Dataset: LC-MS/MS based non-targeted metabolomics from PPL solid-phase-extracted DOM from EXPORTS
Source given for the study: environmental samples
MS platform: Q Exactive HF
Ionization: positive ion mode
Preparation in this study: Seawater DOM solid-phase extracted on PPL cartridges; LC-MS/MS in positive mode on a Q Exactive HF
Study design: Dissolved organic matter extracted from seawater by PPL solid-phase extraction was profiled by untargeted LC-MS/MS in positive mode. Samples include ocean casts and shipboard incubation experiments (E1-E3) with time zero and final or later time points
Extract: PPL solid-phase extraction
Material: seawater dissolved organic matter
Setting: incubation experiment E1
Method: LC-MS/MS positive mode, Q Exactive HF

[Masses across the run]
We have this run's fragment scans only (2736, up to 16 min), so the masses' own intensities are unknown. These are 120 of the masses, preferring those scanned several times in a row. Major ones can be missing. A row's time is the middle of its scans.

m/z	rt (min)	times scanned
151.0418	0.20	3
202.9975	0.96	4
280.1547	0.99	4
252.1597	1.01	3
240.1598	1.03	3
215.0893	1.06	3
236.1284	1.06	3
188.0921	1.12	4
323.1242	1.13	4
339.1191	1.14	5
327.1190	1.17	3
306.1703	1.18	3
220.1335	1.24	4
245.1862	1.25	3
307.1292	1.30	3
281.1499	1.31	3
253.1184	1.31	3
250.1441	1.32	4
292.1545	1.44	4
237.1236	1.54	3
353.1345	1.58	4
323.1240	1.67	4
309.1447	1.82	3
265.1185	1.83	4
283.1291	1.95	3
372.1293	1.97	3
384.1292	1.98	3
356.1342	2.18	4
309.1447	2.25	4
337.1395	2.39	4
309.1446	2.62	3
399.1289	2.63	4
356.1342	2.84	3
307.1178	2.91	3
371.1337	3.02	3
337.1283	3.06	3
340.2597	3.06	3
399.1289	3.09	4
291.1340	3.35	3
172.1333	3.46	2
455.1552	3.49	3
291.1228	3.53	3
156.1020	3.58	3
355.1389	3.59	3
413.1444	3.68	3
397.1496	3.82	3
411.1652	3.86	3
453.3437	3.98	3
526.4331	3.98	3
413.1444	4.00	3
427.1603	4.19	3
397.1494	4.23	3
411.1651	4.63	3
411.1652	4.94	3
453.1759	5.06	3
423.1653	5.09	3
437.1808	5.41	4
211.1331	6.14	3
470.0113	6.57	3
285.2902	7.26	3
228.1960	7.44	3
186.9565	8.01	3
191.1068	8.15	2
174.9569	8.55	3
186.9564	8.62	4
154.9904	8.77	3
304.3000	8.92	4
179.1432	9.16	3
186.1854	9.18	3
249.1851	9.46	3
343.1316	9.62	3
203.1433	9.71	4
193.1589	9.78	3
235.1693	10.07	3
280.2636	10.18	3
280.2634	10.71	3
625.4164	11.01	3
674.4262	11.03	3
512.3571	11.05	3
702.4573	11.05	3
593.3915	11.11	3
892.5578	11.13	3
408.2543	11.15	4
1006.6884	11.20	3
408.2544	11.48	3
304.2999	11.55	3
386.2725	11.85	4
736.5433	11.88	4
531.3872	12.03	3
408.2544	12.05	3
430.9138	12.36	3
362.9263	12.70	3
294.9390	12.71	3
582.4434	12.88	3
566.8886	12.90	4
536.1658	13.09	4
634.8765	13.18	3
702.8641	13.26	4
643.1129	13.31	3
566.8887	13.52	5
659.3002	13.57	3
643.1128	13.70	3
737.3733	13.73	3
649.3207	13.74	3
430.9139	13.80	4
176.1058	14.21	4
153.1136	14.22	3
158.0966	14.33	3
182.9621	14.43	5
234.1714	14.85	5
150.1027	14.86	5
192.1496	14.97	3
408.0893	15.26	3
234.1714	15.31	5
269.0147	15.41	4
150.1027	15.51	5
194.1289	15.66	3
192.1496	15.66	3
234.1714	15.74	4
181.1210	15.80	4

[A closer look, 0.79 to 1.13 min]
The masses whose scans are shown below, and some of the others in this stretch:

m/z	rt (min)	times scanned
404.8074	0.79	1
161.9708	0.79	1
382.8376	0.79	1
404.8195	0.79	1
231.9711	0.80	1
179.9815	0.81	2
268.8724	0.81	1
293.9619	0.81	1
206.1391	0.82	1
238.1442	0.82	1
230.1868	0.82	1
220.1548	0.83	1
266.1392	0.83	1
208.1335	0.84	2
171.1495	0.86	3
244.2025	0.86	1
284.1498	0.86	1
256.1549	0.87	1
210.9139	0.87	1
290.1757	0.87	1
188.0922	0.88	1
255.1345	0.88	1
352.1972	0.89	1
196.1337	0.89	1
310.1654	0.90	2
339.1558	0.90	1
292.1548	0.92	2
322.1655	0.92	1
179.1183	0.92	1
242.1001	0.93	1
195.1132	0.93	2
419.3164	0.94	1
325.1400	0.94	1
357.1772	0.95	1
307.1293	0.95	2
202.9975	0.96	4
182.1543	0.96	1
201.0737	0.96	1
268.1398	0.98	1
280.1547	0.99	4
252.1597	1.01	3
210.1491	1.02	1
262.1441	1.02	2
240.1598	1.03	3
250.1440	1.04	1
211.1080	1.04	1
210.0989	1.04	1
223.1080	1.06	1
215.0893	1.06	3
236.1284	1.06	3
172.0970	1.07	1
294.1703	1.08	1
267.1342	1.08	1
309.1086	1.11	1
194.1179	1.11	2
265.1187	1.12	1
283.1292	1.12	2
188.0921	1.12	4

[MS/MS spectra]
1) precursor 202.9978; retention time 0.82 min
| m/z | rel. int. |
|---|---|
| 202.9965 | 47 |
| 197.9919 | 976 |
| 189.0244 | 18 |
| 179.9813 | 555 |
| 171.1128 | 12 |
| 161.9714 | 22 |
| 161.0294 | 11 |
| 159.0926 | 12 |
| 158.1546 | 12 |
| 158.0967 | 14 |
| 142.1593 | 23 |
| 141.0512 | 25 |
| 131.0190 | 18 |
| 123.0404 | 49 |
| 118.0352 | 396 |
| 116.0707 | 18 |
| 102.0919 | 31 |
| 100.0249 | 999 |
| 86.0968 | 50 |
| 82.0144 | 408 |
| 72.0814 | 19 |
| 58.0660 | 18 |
Likely magnesium adduct ion: MgC4H7N2O4S+.

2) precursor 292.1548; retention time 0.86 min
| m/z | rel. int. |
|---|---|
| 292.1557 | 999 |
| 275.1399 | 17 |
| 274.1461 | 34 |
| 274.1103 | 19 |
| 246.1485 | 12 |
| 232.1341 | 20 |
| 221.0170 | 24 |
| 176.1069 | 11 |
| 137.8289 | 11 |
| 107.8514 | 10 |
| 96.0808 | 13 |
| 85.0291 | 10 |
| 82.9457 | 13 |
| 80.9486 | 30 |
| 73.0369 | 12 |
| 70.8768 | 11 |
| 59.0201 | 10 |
Ion C16H22NO4+, likely [M+H]+ of C16H21NO4; structure open.

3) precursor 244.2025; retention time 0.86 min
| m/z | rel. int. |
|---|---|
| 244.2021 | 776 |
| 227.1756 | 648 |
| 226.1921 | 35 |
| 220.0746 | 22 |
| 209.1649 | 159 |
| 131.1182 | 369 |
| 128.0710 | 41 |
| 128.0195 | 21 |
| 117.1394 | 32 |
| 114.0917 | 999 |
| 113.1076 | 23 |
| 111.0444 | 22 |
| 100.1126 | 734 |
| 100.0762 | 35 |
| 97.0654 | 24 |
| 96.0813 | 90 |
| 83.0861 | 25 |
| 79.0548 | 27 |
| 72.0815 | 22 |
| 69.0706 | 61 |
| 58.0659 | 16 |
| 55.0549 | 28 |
Ion formula C12H26N3O2+; adduct and structure open.
Annotated peaks: 69.0706 = C5H9+ (C7H17N3O2 lost) | 96.0813 = C6H10N+ (C6H16N2O2 lost) | 100.1126 = C6H14N+ (C6H12N2O2 lost) | 114.0917 = C6H12NO+ (C6H14N2O lost) | 128.0710 = C6H10NO2+ (C6H16N2 lost) | 131.1182 = C6H15N2O+ (C6H11NO lost) | 209.1649 = C12H21N2O+ (H2O + NH3 lost) | 227.1756 = C12H23N2O2+ (NH3 lost) | 244.2021 = C12H26N3O2+ precursor

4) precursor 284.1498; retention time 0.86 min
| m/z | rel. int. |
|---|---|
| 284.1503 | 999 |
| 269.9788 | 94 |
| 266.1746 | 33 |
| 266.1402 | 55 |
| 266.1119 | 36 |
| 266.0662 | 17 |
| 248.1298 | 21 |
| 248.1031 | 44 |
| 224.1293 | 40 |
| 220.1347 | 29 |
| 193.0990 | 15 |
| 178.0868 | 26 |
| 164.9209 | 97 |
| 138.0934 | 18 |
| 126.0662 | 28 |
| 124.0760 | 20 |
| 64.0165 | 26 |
Best ion formula, uncertain: C14H22NO5+. This ion alone may not settle the call.

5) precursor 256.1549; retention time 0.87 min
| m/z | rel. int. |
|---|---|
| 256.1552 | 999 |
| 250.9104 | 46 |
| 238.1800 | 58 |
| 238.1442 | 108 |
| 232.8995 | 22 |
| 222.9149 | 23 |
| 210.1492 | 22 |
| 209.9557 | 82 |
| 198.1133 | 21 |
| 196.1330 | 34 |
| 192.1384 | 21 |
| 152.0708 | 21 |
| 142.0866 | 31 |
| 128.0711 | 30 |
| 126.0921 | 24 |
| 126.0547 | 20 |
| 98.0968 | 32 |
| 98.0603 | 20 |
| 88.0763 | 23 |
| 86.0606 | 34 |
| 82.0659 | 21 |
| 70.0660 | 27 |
Best ion formula, uncertain: C13H22NO4+.
Annotated peaks: 70.0660 = C4H8N+ (C9H14O4 lost) | 82.0659 = C5H8N+ (C8H14O4 lost) | 86.0606 = C4H8NO+ (C9H14O3 lost) | 88.0763 = C4H10NO+ (C9H12O3 lost) | 98.0603 = C5H8NO+ (C8H14O3 lost) | 98.0968 = C6H12N+ (C7H10O4 lost) | 126.0547 = C6H8NO2+ (C7H14O2 lost) | 126.0921 = C7H12NO+ (C6H10O3 lost) | 128.0711 = C6H10NO2+ (C7H12O2 lost) | 142.0866 = C7H12NO2+ (C6H10O2 lost) | 152.0708 = C8H10NO2+ (C5H12O2 lost) | 192.1384 = C12H18NO+ (CH2O2 + H2O lost) | 196.1330 = C11H18NO2+ (C2H4O2 lost) | 198.1133 = C10H16NO3+ (C3H6O lost) | 210.1492 = C12H20NO2+ (CH2O2 lost) | 238.1442 = C13H20NO3+ (H2O lost) | 256.1552 = C13H22NO4+ precursor

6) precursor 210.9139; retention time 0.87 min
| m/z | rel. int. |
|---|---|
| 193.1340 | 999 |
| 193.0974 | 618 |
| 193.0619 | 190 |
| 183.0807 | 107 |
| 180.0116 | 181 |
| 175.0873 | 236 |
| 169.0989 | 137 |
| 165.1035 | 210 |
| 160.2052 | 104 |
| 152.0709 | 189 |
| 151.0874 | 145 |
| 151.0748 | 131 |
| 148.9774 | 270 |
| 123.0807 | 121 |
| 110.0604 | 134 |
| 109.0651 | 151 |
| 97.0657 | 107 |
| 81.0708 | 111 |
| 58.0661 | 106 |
Formula: undetermined. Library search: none.

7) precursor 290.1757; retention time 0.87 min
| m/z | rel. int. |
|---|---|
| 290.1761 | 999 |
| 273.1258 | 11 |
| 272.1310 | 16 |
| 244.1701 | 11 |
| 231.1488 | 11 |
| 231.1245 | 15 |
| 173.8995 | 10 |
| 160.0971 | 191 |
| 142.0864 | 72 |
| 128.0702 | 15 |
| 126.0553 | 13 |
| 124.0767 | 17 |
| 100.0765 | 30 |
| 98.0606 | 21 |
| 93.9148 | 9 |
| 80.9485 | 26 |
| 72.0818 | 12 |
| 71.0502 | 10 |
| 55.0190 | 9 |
Tentative formulas, best first: C17H24NO3+ 0.90. If right, neutral C17H23NO3, [M+H]+. Assuming C17H24NO3+: assigned ions: 244.1701 C16H22NO+, 160.0971 C7H14NO3+, 142.0864 C7H12NO2+, 128.0702 C6H10NO2+, 126.0553 C6H8NO2+, 124.0767 C7H10NO+, 100.0765 C5H10NO+, 98.0606 C5H8NO+, 72.0818 C4H10N+, 71.0502 C4H7O+. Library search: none.

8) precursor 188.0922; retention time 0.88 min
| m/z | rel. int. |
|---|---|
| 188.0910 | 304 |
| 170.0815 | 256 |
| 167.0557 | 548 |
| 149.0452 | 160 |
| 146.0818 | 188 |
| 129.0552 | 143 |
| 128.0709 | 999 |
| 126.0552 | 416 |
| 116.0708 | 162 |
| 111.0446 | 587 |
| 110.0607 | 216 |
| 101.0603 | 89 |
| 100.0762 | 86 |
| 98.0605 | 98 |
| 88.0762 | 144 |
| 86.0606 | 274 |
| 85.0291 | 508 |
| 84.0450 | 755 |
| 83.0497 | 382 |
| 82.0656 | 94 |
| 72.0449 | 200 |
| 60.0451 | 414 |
Ion formula C8H14NO4+; adduct and structure open. Likely class: Organooxygen compounds.
Annotated peaks: 60.0451 = C2H6NO+ (C6H8O3 lost) | 72.0449 = C3H6NO+ (C5H8O3 lost) | 82.0656 = C5H8N+ (C3H6O4 lost) | 83.0497 = C5H7O+ (C3H7NO3 lost) | 84.0450 = C4H6NO+ (C4H8O3 lost) | 85.0291 = C4H5O2+ (C4H9NO2 lost) | 86.0606 = C4H8NO+ (C4H6O3 lost) | 88.0762 = C4H10NO+ (C4H4O3 lost) | 98.0605 = C5H8NO+ (C3H6O3 lost) | 100.0762 = C5H10NO+ (C3H4O3 lost) | 101.0603 = C5H9O2+ (C3H5NO2 lost) | 110.0607 = C6H8NO+ (C2H6O3 lost) | 111.0446 = C6H7O2+ (C2H7NO2 lost) | 116.0708 = C5H10NO2+ (C3H4O2 lost) | 126.0552 = C6H8NO2+ (C2H6O2 lost) | 128.0709 = C6H10NO2+ (C2H4O2 lost) | 129.0552 = C6H9O3+ (C2H5NO lost) | 146.0818 = C6H12NO3+ (C2H2O lost) | 170.0815 = C8H12NO3+ (H2O lost) | 188.0910 = C8H14NO4+ precursor

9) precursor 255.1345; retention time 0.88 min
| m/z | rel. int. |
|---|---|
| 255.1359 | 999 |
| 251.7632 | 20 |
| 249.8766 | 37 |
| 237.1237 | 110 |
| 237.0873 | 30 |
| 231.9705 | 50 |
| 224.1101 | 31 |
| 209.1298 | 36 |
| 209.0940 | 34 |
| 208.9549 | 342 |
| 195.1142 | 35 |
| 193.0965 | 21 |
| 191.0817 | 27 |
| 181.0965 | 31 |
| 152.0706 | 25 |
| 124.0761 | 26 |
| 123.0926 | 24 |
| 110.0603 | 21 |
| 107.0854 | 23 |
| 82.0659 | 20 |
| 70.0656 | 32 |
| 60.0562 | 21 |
Mass differences fit H2O to 237.1237, CH2O2 to 209.1298, C2H6O to 209.0940, C2H4O2 to 195.1142. Fragments with one fitting formula: 152.0706 C8H10NO2+, 124.0761 C7H10NO+, 123.0926 C7H11N2+, 110.0603 C6H8NO+, 107.0854 C8H11+, 82.0659 C5H8N+, 70.0656 C4H8N+. Formula: undetermined. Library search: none.

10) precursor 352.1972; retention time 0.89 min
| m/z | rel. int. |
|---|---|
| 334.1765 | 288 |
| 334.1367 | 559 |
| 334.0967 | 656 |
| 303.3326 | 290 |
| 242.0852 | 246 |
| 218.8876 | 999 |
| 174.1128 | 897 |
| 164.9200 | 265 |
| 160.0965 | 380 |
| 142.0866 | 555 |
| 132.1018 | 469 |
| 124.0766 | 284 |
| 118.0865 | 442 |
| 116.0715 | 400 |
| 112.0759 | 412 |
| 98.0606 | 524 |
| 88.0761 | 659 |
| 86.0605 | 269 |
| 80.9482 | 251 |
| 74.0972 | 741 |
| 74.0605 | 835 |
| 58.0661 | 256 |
Ion C15H30NO8+, likely [M+H]+ of C15H29NO8; structure open. This scan alone may not settle the call.
Annotated peaks: 58.0661 = C3H8N+ | 74.0605 = C3H8NO+ | 74.0972 = C4H12N+ | 86.0605 = C4H8NO+ | 88.0761 = C4H10NO+ | 98.0606 = C5H8NO+ | 112.0759 = C6H10NO+ | 116.0715 = C5H10NO2+ | 118.0865 = C5H12NO2+ | 124.0766 = C7H10NO+ | 132.1018 = C6H14NO2+ | 142.0866 = C7H12NO2+ | 160.0965 = C7H14NO3+ (C8H16O5 lost) | 174.1128 = C8H16NO3+ (C7H14O5 lost)

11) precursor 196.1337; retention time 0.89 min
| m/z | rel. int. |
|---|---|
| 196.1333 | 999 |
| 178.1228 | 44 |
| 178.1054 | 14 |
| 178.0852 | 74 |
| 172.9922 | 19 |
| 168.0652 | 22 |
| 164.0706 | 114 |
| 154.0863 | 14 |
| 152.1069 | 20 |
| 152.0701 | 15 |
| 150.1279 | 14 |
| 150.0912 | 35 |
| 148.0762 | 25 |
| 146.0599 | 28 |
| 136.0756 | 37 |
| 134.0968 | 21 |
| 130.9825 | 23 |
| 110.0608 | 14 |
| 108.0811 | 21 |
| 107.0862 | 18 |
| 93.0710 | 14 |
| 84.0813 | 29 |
Best ion formula, uncertain: C11H18NO2+. This scan alone may not settle the call.
Annotated peaks: 84.0813 = C5H10N+ (C6H8O2 lost) | 93.0710 = C7H9+ (C4H9NO2 lost) | 107.0862 = C8H11+ (C3H7NO2 lost) | 108.0811 = C7H10N+ (C4H8O2 lost) | 110.0608 = C6H8NO+ (C5H10O lost) | 134.0968 = C9H12N+ (C2H6O2 lost) | 136.0756 = C8H10NO+ (C3H8O lost) | 148.0762 = C9H10NO+ | 150.0912 = C9H12NO+ (C2H6O lost) | 150.1279 = C10H16N+ (CH2O2 lost) | 152.0701 = C8H10NO2+ (C3H8 lost) | 152.1069 = C9H14NO+ (C2H4O lost) | 154.0863 = C8H12NO2+ (C3H6 lost) | 178.1228 = C11H16NO+ (H2O lost) | 196.1333 = C11H18NO2+ precursor

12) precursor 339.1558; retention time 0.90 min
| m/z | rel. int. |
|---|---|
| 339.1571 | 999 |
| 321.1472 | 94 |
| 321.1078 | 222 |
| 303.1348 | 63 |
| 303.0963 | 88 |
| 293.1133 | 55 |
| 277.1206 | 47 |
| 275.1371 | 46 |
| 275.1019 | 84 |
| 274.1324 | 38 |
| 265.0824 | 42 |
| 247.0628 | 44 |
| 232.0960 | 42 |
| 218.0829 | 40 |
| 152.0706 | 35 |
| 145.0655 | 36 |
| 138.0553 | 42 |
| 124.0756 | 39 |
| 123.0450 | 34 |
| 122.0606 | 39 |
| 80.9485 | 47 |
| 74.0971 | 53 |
Best ion formula, uncertain: C16H23N2O6+. This scan alone may not settle the call.

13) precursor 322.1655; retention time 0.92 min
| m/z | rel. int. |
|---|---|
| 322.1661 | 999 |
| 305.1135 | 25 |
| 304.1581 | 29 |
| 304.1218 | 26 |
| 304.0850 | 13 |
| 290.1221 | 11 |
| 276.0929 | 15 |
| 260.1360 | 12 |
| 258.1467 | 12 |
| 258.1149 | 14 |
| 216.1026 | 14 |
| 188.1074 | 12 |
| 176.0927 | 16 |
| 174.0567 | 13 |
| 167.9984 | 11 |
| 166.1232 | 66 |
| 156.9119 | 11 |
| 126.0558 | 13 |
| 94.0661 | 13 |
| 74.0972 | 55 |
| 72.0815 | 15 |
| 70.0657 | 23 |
Best ion formula, uncertain: C17H24NO5+. This scan alone may not settle the call.
Annotated peaks: 70.0657 = C4H8N+ | 72.0815 = C4H10N+ | 74.0972 = C4H12N+ | 94.0661 = C6H8N+ | 126.0558 = C6H8NO2+ (C11H16O3 lost) | 166.1232 = C10H16NO+ (C7H8O4 lost) | 176.0927 = C7H14NO4+ (C10H10O lost) | 188.1074 = C12H14NO+ (C5H10O4 lost) | 216.1026 = C13H14NO2+ (C4H10O3 lost) | 322.1661 = C17H24NO5+ precursor

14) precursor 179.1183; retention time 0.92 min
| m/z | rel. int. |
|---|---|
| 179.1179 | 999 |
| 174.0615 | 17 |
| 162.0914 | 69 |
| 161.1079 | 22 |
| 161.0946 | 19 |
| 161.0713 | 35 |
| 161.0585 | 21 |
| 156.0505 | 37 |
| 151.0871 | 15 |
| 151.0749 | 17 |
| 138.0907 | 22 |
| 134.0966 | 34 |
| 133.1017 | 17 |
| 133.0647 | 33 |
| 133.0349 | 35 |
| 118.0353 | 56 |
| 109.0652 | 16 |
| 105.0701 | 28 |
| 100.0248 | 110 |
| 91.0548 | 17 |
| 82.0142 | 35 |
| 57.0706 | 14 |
Best ion formula, uncertain: C10H15N2O+. This ion alone may not settle the call.

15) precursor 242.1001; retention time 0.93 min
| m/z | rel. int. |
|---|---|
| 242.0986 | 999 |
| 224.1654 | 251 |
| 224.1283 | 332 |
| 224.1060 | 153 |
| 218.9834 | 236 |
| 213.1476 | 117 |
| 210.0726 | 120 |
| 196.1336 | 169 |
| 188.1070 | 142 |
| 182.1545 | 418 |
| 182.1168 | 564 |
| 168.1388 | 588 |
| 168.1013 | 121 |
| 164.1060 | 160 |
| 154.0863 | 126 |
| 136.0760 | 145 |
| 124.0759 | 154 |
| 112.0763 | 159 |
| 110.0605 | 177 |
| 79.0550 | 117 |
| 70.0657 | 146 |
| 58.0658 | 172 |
Ion formula C9H17NNaO5+; adduct and structure open. This ion alone may not settle the call.

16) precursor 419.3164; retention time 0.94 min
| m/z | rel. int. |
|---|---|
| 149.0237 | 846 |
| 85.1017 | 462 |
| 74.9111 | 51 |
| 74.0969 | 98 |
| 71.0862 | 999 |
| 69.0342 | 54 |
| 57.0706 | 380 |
Ion C26H43O4+, likely [M+H]+ of C26H42O4; structure open.
Annotated peaks: 57.0706 = C4H9+ | 69.0342 = C4H5O+ | 71.0862 = C5H11+ | 85.1017 = C6H13+ | 149.0237 = C8H5O3+

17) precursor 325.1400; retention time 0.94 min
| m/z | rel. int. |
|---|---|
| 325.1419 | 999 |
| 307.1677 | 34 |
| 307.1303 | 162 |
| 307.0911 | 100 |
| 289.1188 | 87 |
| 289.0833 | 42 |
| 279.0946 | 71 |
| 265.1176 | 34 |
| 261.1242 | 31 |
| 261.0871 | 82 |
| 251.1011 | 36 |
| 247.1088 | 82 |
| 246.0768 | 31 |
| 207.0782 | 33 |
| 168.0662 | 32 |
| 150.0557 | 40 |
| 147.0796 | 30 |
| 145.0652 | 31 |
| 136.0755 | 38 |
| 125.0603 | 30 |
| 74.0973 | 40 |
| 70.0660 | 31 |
Best ion formula, uncertain: C15H21N2O6+.
Annotated peaks: 70.0660 = C4H8N+ | 74.0973 = C4H12N+ | 125.0603 = C7H9O2+ | 136.0755 = C8H10NO+ (C7H11NO5 lost) | 145.0652 = C10H9O+ (C5H12N2O5 lost) | 150.0557 = C8H8NO2+ (C7H13NO4 lost) | 168.0662 = C8H10NO3+ (C7H11NO3 lost) | 246.0768 = C13H12NO4+ | 247.1088 = C13H15N2O3+ (C2H6O3 lost) | 261.0871 = C13H13N2O4+ | 261.1242 = C14H17N2O3+ (CH2O2 + H2O lost) | 289.1188 = C15H17N2O4+ (2 H2O lost) | 307.1303 = C15H19N2O5+ (H2O lost) | 325.1419 = C15H21N2O6+ precursor

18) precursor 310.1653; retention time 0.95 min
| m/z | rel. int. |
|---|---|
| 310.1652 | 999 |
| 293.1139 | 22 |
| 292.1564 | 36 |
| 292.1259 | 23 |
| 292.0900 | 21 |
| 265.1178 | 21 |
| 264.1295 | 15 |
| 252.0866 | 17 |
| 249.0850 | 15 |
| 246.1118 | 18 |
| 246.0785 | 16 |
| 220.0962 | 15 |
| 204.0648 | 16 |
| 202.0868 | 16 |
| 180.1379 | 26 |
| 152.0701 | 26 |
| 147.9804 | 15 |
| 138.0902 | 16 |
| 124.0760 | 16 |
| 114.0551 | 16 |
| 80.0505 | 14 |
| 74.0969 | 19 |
Best ion formula, uncertain: C16H24NO5+.

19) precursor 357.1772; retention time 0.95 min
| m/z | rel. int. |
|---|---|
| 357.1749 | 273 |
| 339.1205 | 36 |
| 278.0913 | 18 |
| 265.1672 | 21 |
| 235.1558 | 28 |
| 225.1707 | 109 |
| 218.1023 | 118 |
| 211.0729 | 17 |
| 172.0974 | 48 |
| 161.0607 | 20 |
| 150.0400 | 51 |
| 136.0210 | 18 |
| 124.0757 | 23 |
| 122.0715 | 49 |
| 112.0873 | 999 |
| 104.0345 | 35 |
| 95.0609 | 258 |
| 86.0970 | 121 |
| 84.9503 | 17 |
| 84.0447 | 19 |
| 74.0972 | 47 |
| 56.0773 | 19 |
Ion C15H25N4O6+, likely [M+H]+ of C15H24N4O6; structure open.
Annotated peaks: 74.0972 = C4H12N+ | 86.0970 = C5H12N+ | 95.0609 = C5H7N2+ | 112.0873 = C5H10N3+ | 122.0715 = C6H8N3+ | 150.0400 = C4H8NO5+ | 172.0974 = C8H14NO3+ (C7H11N3O3 lost) | 218.1023 = C9H16NO5+ (C6H9N3O lost) | 225.1707 = C11H21N4O+ (C4H4O5 lost) | 357.1749 = C15H25N4O6+ precursor
Ranked candidates for C15H24N4O6 [M+H]+: CCC(C)C(NC(=O)C(O)C(O)C(=O)O)C(=O)NCCc1cnc[nH]1 (in silico) (15%) | not listed (85%)

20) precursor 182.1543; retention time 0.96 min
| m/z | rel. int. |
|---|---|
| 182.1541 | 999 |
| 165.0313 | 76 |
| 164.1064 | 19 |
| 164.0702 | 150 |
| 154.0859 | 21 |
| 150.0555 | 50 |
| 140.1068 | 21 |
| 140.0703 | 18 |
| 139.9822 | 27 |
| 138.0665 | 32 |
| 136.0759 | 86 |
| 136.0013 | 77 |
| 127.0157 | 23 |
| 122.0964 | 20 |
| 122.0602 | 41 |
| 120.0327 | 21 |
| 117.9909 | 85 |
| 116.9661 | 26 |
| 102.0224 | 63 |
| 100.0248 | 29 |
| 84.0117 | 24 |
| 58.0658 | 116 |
Best ion formula, uncertain: C11H20NO+. This spectrum alone may not be enough to confirm it.

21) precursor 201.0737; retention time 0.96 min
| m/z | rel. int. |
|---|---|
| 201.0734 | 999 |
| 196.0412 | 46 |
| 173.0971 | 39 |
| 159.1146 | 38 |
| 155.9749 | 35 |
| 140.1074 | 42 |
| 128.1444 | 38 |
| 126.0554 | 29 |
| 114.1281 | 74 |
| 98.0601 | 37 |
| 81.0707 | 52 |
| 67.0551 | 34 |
Best ion formula, uncertain: C7H14NaO5+. This spectrum alone may not be enough to confirm it.

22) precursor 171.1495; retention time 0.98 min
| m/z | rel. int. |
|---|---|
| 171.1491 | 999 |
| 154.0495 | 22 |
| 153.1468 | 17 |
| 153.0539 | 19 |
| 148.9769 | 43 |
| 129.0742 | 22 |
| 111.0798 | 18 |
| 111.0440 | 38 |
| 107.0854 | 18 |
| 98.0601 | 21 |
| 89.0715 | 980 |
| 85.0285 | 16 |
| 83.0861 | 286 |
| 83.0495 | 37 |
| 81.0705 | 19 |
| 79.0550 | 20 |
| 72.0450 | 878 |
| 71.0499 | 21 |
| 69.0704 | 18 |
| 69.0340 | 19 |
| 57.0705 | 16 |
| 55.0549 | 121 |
Ion C9H19N2O+, likely [M+H]+ of C9H18N2O; structure open.
Annotated peaks: 55.0549 = C4H7+ (C5H12N2O lost) | 72.0450 = C3H6NO+ (C6H13N lost) | 83.0861 = C6H11+ (C3H8N2O lost) | 89.0715 = C3H9N2O+ (C6H10 lost) | 171.1491 = C9H19N2O+ precursor
Ranked candidates for C9H18N2O [M+H]+: 3-Cyclohexyl-1,1-dimethylurea, CN(C)C(=O)NC1CCCCC1 (14%) | not listed (86%)

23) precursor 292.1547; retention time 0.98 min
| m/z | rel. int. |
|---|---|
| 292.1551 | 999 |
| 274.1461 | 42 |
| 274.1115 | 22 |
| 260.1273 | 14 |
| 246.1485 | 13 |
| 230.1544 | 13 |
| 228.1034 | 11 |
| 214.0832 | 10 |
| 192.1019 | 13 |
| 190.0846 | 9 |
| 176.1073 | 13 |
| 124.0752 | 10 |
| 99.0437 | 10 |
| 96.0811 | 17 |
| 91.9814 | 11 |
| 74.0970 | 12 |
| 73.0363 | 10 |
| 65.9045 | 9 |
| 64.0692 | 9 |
Ion formula C16H22NO4+; adduct and structure open.

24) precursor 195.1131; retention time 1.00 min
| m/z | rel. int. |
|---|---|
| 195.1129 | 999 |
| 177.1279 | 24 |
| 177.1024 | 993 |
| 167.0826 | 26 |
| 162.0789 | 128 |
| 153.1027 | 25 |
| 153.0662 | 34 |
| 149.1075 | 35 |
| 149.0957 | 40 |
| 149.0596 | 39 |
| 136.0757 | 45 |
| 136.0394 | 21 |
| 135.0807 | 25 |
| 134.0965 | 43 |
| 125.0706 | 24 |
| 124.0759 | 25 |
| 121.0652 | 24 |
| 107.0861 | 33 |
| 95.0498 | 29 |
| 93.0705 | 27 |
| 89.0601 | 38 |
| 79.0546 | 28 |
Ion formula C10H15N2O2+; adduct and structure open.
Annotated peaks: 134.0965 = C9H12N+ (CH3NO2 lost) | 136.0757 = C8H10NO+ (C2H5NO lost) | 162.0789 = C9H10N2O+• | 177.1024 = C10H13N2O+ (H2O lost) | 195.1129 = C10H15N2O2+ precursor

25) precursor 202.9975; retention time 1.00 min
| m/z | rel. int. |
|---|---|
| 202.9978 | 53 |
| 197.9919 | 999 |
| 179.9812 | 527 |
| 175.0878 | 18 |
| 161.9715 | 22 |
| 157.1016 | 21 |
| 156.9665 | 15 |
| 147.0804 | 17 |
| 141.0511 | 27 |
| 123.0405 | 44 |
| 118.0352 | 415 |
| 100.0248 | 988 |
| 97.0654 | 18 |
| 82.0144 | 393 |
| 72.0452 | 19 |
Likely magnesium adduct ion: MgC4H7N2O4S+.

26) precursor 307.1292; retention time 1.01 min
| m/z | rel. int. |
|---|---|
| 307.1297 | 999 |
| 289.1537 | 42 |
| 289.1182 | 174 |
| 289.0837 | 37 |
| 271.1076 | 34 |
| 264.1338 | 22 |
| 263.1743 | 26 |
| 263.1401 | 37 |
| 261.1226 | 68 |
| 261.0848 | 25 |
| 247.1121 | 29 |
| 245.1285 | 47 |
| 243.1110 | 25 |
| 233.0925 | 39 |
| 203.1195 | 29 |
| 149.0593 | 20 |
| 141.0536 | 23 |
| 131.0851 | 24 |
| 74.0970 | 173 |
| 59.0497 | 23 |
Best ion formula, uncertain: C15H19N2O5+.

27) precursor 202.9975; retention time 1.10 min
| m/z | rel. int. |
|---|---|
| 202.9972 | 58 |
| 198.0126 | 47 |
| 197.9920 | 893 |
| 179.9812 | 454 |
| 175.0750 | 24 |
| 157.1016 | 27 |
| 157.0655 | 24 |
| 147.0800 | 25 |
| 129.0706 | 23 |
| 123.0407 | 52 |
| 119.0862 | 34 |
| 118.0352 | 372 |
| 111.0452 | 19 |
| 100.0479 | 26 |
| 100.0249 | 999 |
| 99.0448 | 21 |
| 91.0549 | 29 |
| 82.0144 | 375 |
Likely magnesium adduct ion: MgC4H7N2O4S+.

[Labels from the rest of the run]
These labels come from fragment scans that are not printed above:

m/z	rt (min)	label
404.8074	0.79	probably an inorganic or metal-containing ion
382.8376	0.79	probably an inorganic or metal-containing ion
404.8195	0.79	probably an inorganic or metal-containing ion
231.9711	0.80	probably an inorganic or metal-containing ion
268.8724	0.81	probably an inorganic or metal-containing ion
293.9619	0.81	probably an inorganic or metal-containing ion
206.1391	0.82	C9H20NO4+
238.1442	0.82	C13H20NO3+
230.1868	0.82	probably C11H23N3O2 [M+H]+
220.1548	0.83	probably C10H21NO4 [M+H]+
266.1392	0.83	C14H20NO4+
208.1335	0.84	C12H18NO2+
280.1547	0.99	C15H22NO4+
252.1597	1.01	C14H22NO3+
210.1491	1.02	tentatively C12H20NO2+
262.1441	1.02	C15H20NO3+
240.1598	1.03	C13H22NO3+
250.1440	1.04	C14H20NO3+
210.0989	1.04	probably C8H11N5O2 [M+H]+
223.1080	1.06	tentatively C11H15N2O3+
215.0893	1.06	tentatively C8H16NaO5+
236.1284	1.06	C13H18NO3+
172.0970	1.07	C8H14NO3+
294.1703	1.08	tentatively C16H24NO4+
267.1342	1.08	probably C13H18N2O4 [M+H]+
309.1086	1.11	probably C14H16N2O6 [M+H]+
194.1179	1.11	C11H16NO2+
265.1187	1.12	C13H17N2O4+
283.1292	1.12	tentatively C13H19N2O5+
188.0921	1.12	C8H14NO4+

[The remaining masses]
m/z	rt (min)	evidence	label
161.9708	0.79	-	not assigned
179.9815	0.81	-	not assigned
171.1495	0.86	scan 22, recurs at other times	probably C9H18N2O [M+H]+ (perhaps background, or a peak's tail)
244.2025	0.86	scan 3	C12H26N3O2+
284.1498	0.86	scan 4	tentatively C14H22NO5+
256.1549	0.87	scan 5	tentatively C13H22NO4+
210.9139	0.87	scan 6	not assigned
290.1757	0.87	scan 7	not assigned
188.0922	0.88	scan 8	C8H14NO4+
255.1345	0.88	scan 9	not assigned
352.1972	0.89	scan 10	probably C15H29NO8 [M+H]+
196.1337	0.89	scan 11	tentatively C11H18NO2+
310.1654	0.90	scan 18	tentatively C16H24NO5+
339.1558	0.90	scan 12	tentatively C16H23N2O6+
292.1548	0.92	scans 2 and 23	probably C16H21NO4 [M+H]+
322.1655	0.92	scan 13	tentatively C17H24NO5+
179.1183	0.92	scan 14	tentatively C10H15N2O+
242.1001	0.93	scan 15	probably C9H17NNaO5+
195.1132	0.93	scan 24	C10H15N2O2+
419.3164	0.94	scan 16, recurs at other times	probably C26H42O4 [M+H]+ (perhaps background, or a peak's tail)
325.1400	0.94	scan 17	tentatively C15H21N2O6+
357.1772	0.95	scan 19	probably C15H24N4O6 [M+H]+
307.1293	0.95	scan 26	tentatively C15H19N2O5+
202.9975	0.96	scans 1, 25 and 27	probably a magnesium adduct ion
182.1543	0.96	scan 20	tentatively C11H20NO+
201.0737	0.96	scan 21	tentatively C7H14NaO5+
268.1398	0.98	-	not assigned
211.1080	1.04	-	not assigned